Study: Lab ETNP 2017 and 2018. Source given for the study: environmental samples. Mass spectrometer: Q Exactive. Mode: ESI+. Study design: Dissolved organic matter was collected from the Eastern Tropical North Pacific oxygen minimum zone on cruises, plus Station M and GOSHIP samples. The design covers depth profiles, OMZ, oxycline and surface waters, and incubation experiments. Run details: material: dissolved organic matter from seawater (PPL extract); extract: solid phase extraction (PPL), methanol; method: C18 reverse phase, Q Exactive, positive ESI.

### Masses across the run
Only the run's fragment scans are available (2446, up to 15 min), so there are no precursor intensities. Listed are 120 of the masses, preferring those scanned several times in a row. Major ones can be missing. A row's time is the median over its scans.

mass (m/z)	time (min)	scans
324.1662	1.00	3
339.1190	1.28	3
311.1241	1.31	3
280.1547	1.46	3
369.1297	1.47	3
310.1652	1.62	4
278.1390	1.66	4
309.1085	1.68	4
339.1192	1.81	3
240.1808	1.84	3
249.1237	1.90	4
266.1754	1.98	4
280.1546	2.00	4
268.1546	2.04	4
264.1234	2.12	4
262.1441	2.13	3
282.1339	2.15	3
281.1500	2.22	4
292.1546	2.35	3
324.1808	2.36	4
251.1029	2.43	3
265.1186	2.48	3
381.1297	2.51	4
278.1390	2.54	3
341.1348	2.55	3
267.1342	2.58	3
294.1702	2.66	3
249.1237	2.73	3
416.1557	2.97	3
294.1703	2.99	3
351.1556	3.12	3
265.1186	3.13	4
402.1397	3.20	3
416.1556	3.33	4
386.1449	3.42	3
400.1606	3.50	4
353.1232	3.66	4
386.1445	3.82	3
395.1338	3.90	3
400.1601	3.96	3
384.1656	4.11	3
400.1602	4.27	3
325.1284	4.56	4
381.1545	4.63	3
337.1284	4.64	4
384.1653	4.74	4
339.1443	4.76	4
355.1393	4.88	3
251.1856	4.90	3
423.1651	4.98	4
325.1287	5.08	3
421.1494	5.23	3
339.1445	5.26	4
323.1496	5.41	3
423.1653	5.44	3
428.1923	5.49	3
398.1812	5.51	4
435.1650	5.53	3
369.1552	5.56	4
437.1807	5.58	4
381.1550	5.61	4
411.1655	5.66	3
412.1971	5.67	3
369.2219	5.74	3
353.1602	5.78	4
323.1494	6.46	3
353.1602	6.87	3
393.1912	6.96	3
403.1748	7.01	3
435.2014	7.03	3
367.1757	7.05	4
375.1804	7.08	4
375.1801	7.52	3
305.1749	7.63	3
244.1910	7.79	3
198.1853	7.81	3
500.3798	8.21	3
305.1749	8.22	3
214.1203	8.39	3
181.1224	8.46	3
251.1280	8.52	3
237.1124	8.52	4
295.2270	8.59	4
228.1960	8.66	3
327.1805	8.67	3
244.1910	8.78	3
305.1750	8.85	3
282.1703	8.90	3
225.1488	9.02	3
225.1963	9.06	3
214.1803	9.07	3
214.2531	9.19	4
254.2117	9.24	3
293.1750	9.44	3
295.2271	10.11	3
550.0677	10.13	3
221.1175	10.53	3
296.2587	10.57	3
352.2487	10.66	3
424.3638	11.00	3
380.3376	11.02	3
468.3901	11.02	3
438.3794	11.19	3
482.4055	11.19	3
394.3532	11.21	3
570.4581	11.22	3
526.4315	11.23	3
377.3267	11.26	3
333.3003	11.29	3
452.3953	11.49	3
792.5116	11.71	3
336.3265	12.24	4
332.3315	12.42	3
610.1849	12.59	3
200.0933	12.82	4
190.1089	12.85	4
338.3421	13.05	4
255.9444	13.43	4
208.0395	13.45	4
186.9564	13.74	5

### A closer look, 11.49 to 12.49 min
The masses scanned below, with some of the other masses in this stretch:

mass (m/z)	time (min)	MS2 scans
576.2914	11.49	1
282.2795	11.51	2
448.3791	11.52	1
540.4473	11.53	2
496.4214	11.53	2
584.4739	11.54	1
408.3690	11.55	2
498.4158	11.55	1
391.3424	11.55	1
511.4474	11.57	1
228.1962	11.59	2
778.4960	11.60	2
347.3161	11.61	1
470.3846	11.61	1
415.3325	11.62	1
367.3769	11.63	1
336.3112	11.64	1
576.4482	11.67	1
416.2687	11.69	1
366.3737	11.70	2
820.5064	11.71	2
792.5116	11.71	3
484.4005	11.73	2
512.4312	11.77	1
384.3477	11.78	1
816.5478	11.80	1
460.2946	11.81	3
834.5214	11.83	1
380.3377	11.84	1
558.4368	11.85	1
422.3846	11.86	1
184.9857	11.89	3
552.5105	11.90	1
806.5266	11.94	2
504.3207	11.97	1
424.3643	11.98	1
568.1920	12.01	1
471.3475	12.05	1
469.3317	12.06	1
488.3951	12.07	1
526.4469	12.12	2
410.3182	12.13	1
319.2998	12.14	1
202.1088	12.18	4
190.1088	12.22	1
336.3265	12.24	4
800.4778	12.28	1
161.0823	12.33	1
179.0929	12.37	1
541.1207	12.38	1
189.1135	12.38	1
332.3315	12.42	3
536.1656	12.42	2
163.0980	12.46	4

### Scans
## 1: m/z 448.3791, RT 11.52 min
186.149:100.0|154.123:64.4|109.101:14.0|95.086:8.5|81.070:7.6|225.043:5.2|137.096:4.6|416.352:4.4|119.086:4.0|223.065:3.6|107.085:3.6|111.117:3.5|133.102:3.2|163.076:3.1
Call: Tentative composition C28H50NO3+. (p = 0.87).
Peak assignments: 416.352: C27H46NO2+ (CH4O lost); 186.149: C10H20NO2+; 154.123: C9H16NO+; 137.096: C9H13O+; 119.086: C9H11+; 109.101: C8H13+; 95.086: C7H11+; 81.070: C6H9+

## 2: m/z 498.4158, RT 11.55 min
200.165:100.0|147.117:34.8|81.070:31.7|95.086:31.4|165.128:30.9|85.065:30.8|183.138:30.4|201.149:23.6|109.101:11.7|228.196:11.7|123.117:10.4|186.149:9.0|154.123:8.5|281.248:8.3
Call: Tentative composition C29H56NO5+. (p = 0.82).
Peak assignments: 281.248: C18H33O2+; 228.196: C13H26NO2+; 201.149: C11H21O3+; 200.165: C11H22NO2+; 186.149: C10H20NO2+; 183.138: C11H19O2+; 165.128: C11H17O+; 154.123: C9H16NO+; 147.117: C11H15+; 123.117: C9H15+; 109.101: C8H13+; 95.086: C7H11+; 85.065: C5H9O+; 81.070: C6H9+

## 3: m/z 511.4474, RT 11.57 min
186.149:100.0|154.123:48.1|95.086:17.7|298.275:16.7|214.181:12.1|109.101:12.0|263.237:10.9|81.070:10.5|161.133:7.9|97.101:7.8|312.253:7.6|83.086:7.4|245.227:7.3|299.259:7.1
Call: Formula candidates: C30H59N2O4+ 0.84. If right, neutral C30H58N2O4, [M+H]+. Assuming C30H59N2O4+: assigned product ions: 312.253 C18H34NO3+, 299.259 C18H35O3+, 298.275 C18H36NO2+, 263.237 C18H31O+, 245.227 C18H29+, 214.181 C12H24NO2+, 186.149 C10H20NO2+, 161.133 C12H17+, 154.123 C9H16NO+, 109.101 C8H13+, 97.101 C7H13+, 95.086 C7H11+, 83.086 C6H11+, 81.070 C6H9+. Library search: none.

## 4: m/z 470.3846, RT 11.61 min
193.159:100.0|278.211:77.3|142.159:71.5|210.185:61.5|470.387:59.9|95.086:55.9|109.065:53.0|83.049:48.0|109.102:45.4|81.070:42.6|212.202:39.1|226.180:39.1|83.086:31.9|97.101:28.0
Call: Tentative composition C27H52NO5+. This scan alone may not settle the call. (p = 0.88).
Peak assignments: 470.387: precursor; 226.180: C13H24NO2+; 212.202: C13H26NO+; 210.185: C13H24NO+; 193.159: C13H21O+; 109.102: C8H13+; 109.065: C7H9O+; 97.101: C7H13+; 95.086: C7H11+; 83.086: C6H11+; 83.049: C5H7O+; 81.070: C6H9+

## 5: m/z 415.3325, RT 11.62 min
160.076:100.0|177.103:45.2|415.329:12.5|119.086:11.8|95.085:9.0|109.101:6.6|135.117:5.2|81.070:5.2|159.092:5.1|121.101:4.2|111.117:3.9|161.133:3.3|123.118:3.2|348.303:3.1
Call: Ion C26H43N2O2+, likely [M+H]+ of C26H42N2O2; structure open. (p = 0.91).
Peak assignments: 415.329: precursor; 177.103: C10H13N2O+; 160.076: C10H10NO+; 159.092: C10H11N2+; 135.117: C10H15+; 121.101: C9H13+; 119.086: C9H11+; 109.101: C8H13+; 95.085: C7H11+; 81.070: C6H9+
Structure candidates for C26H42N2O2 [M+H]+, most likely first: C16 0 N-Acyl Serotonin, CCCCCCCCCCCCCCCC(=O)NCCc1c[nH]c2ccc(O)cc12 0.09; CCCCCCCCCCCCCCCC(=O)NCCN1Cc2ccccc2C1=O (in silico) 0.06; something else 0.85

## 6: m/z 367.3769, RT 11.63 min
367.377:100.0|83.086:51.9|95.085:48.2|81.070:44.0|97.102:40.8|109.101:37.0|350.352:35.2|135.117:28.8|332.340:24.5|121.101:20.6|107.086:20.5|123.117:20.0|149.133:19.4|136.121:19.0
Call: Tentatively the lipid FA 24:1 amide (C24H47NO, [M+H]+). The selected precursor is its M+1 isotope peak. (p = 0.88)

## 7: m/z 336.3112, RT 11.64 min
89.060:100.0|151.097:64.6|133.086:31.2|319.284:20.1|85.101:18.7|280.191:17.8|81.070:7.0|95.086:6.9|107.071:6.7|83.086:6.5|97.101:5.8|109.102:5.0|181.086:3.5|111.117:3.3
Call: Tentatively Triethylene Glycol Monododecyl Ether, CCCCCCCCCCCCOCCOCCOCCO or a related isomer (C18H38O4, [M+NH4]+). (p = 0.57). Likely class: Organooxygen compounds.
Peak assignments: 319.284: C18H39O4+ (NH3 lost); 151.097: C6H15O4+ (C12H27N lost); 109.102: C8H13+; 107.071: C4H11O3+; 97.101: C7H13+; 95.086: C7H11+; 85.101: C6H13+; 83.086: C6H11+; 81.070: C6H9+

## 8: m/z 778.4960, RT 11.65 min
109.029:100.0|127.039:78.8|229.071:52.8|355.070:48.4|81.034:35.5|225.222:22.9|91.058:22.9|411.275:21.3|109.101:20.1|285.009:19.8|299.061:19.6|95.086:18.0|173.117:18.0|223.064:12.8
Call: Ion C39H72NO14+, likely [M+NH4]+ of C39H68O14; structure open. (p = 0.79).
Peak assignments: 411.275: C23H39O6+; 299.061: C9H15O11+; 285.009: C7H9O12+; 229.071: C10H13O6+; 225.222: C15H29O+; 173.117: C9H17O3+; 127.039: C6H7O3+; 109.101: C8H13+; 109.029: C6H5O2+; 95.086: C7H11+; 81.034: C5H5O+

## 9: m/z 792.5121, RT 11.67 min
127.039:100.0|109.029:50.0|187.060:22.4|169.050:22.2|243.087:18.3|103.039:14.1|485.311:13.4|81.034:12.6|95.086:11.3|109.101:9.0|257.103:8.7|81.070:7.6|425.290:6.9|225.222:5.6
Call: Ion C40H74NO14+, likely [M+NH4]+ of C40H70O14; structure open. (p = 0.94). Likely class: Saccharolipids.
Peak assignments: 485.311: C26H45O8+; 425.290: C24H41O6+; 257.103: C12H17O6+; 243.087: C11H15O6+; 225.222: C15H29O+; 187.060: C8H11O5+; 169.050: C8H9O4+; 127.039: C6H7O3+; 109.101: C8H13+; 109.029: C6H5O2+; 103.039: C4H7O3+; 95.086: C7H11+; 81.070: C6H9+; 81.034: C5H5O+

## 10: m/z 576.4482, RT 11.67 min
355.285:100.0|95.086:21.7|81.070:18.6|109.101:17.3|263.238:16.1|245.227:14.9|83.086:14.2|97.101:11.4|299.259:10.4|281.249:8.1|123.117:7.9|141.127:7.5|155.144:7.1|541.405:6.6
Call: Ion C31H62NO8+, likely [M+NH4]+ of C31H58O8; structure open. (p = 0.99).
Peak assignments: 355.285: C21H39O4+; 299.259: C18H35O3+; 281.249: C18H33O2+; 263.238: C18H31O+; 245.227: C18H29+; 155.144: C10H19O+; 141.127: C9H17O+; 123.117: C9H15+; 109.101: C8H13+; 97.101: C7H13+; 95.086: C7H11+; 83.086: C6H11+; 81.070: C6H9+

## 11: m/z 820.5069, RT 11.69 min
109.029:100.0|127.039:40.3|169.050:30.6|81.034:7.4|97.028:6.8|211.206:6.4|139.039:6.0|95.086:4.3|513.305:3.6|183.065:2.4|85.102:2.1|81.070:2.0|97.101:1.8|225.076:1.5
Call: Tentative composition C41H74NO15+. This ion alone may not settle the call. (p = 0.62).
Peak assignments: 211.206: C14H27O+; 169.050: C8H9O4+; 139.039: C7H7O3+; 127.039: C6H7O3+; 109.029: C6H5O2+; 97.028: C5H5O2+; 95.086: C7H11+; 81.034: C5H5O+

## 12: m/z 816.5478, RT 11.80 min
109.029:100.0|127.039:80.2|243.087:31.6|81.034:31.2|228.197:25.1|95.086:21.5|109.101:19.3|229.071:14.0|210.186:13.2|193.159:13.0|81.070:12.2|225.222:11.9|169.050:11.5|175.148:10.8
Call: By mass alone: 169.050 C8H9O4+, 127.039 C6H7O3+, 109.101 C8H13+, 109.029 C6H5O2+, 95.086 C7H11+, 81.070 C6H9+, 81.034 C5H5O+. Formula: undetermined. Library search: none.

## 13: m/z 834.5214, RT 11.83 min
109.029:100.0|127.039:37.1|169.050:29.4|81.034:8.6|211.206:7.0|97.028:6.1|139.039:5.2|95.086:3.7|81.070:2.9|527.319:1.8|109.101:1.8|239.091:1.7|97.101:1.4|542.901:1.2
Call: Tentative composition C42H76NO15+. (p = 0.61).
Peak assignments: 211.206: C14H27O+; 169.050: C8H9O4+; 139.039: C7H7O3+; 127.039: C6H7O3+; 109.029: C6H5O2+; 97.028: C5H5O2+; 81.034: C5H5O+

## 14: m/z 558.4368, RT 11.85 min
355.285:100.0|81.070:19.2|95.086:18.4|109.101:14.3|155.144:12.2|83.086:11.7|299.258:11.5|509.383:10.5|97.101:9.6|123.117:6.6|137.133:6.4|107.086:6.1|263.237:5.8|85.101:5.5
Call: Tentative composition C31H60NO7+.
Peak assignments: 509.383: C30H53O6+; 355.285: C21H39O4+; 299.258: C18H35O3+; 263.237: C18H31O+; 155.144: C10H19O+; 137.133: C10H17+; 123.117: C9H15+; 109.101: C8H13+; 107.086: C8H11+; 97.101: C7H13+; 95.086: C7H11+; 85.101: C6H13+; 83.086: C6H11+; 81.070: C6H9+

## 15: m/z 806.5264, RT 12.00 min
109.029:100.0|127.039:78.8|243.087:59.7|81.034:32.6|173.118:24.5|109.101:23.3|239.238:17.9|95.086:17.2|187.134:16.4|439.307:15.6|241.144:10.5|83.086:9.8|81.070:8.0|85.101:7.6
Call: By mass alone: 173.118 C9H17O3+, 127.039 C6H7O3+, 109.101 C8H13+, 109.029 C6H5O2+, 95.086 C7H11+, 85.101 C6H13+, 83.086 C6H11+, 81.070 C6H9+, 81.034 C5H5O+. Formula: undetermined. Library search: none.

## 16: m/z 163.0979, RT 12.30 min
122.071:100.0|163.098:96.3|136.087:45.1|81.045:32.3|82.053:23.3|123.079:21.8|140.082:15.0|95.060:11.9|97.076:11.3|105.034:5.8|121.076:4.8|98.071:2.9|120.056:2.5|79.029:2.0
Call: Composition C8H11N4+; not identified further. (p = 1.00).
Peak assignments: 163.098: precursor; 136.087: C7H10N3+ (HCN lost); 123.079: C6H9N3+•; 122.071: C6H8N3+ (C2H3N lost); 121.076: C7H9N2+ (CH2N2 lost); 97.076: C5H9N2+ (C3H2N2 lost); 95.060: C5H7N2+ (C3H4N2 lost); 81.045: C4H5N2+ (C4H6N2 lost)

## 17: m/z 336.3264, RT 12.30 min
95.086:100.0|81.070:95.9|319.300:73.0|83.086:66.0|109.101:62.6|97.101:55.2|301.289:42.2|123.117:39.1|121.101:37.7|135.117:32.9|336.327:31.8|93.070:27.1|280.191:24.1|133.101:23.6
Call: Composition C22H42NO+; not identified further. (p = 0.99).
Peak assignments: 336.327: precursor; 319.300: C22H39O+ (NH3 lost); 301.289: C22H37+ (H2O + NH3 lost); 135.117: C10H15+; 133.101: C10H13+; 123.117: C9H15+; 121.101: C9H13+; 109.101: C8H13+; 97.101: C7H13+; 95.086: C7H11+; 93.070: C7H9+; 83.086: C6H11+; 81.070: C6H9+

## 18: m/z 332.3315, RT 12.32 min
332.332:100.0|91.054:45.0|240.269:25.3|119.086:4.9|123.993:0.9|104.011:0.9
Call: [M]+ of C23H42N: Benzyl-dimethyl-tetradecylammonium, CCCCCCCCCCCCCC[N+](C)(C)Cc1ccccc1, or an isomer much like it. (p = 0.98). Likely class: Benzene and substituted derivatives.
Peak assignments: 332.332: precursor; 240.269: C16H34N+ (C7H8 lost); 119.086: C9H11+; 91.054: C7H7+

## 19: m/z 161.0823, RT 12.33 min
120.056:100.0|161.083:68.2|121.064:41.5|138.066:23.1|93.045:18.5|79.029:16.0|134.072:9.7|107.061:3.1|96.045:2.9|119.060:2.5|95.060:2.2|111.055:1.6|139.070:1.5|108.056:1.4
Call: Composition C8H9N4+; not identified further. (p = 1.00).
Peak assignments: 161.083: precursor; 134.072: C7H8N3+ (HCN lost); 121.064: C6H7N3+•; 120.056: C6H6N3+ (C2H3N lost); 93.045: C5H5N2+ (C3H4N2 lost); 79.029: C4H3N2+ (C4H6N2 lost)

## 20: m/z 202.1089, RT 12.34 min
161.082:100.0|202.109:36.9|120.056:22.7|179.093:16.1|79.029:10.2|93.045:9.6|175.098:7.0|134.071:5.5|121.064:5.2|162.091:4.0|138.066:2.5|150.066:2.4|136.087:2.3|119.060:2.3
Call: Composition C10H12N5+; not identified further. (p = 0.99).
Peak assignments: 202.109: precursor; 175.098: C9H11N4+ (HCN lost); 161.082: C8H9N4+ (C2H3N lost); 134.071: C7H8N3+ (C3H4N2 lost); 120.056: C6H6N3+ (C4H6N2 lost); 93.045: C5H5N2+ (C5H7N3 lost); 79.029: C4H3N2+ (C6H9N3 lost)

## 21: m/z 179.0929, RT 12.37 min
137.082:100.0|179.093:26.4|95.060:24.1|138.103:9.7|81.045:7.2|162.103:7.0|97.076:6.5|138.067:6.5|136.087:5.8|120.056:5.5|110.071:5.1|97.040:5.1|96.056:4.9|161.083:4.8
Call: Composition C8H11N4O+; not identified further. (p = 0.96).
Peak assignments: 179.093: precursor; 161.083: C8H9N4+ (H2O lost); 138.067: C6H8N3O+ (C2H3N lost); 137.082: C6H9N4+ (C2H2O lost); 136.087: C7H10N3+ (HNCO lost); 120.056: C6H6N3+ (C2H5NO lost); 110.071: C5H8N3+ (C3H3NO lost); 97.076: C5H9N2+ (C3H2N2O lost); 97.040: C4H5N2O+ (C4H6N2 lost); 96.056: C4H6N3+ (C4H5NO lost); 95.060: C5H7N2+ (C3H4N2O lost); 81.045: C4H5N2+ (C4H6N2O lost)

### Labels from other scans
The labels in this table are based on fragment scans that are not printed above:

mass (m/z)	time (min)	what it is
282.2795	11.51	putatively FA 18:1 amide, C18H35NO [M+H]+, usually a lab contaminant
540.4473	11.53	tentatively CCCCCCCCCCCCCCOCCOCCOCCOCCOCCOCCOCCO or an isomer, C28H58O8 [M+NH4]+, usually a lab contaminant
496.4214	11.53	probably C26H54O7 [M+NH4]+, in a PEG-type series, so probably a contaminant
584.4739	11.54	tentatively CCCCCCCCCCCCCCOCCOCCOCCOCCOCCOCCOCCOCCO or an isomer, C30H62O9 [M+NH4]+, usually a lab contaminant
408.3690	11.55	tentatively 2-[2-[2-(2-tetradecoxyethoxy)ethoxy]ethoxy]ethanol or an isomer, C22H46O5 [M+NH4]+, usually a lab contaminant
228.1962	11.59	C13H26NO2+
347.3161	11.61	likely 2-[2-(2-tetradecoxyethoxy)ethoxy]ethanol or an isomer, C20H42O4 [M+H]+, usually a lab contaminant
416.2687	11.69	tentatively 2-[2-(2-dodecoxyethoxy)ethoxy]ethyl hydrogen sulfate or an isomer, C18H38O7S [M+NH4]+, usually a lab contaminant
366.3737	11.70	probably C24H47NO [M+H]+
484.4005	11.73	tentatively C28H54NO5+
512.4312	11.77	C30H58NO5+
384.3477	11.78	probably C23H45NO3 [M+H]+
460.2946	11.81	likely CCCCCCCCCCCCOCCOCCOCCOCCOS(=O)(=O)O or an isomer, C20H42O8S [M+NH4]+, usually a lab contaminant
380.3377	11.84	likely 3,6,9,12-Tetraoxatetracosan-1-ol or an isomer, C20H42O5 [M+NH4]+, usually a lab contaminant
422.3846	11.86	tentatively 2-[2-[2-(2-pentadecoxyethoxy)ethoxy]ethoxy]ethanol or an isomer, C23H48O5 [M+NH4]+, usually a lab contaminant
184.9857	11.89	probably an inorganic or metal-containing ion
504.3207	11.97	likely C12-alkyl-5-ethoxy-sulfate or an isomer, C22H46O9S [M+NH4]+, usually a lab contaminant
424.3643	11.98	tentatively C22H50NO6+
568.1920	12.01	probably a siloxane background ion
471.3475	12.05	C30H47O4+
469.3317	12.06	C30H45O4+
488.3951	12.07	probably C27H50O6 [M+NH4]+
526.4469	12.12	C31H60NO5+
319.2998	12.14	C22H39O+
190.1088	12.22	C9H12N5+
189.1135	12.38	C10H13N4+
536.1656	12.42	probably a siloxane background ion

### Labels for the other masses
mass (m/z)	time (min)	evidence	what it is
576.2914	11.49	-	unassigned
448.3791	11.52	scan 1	tentatively C28H50NO3+
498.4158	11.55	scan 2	tentatively C29H56NO5+
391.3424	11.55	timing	probably [M+H]+ of the molecule that gives 408.3690 (C22H46O5), usually a lab contaminant
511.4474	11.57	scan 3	unassigned
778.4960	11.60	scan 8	probably C39H68O14 [M+NH4]+
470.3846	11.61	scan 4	tentatively C27H52NO5+
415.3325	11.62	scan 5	probably C26H42N2O2 [M+H]+
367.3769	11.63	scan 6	perhaps an isotope peak of C24H48NO+
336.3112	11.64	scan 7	tentatively Triethylene Glycol Monododecyl Ether or an isomer, C18H38O4 [M+NH4]+, usually a lab contaminant
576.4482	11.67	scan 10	probably C31H58O8 [M+NH4]+
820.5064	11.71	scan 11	tentatively C41H74NO15+
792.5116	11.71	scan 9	probably C40H70O14 [M+NH4]+
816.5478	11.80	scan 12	unassigned
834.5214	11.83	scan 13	tentatively C42H76NO15+
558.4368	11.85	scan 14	tentatively C31H60NO7+
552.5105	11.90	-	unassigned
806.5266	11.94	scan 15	unassigned
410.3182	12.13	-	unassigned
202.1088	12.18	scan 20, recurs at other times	C10H12N5+ (perhaps background, or a peak's tail)
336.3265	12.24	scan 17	C22H42NO+
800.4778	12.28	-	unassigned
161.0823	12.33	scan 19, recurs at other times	C8H9N4+ (perhaps background, or a peak's tail)
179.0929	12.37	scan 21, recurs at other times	C8H11N4O+ (perhaps background, or a peak's tail)
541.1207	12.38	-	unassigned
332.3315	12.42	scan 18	Benzyl-dimethyl-tetradecylammonium or an isomer, C23H42N [M]+, usually a lab contaminant
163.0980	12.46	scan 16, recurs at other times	C8H11N4+ (perhaps background, or a peak's tail)

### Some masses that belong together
- At 11.55 min, 2 masses probably come from one molecule, tentatively 2-[2-[2-(2-tetradecoxyethoxy)ethoxy]ethoxy]ethanol or an isomer (C22H46O5), usually a lab contaminant: 408.3690 [M+NH4]+ and 391.3424 [M+H]+.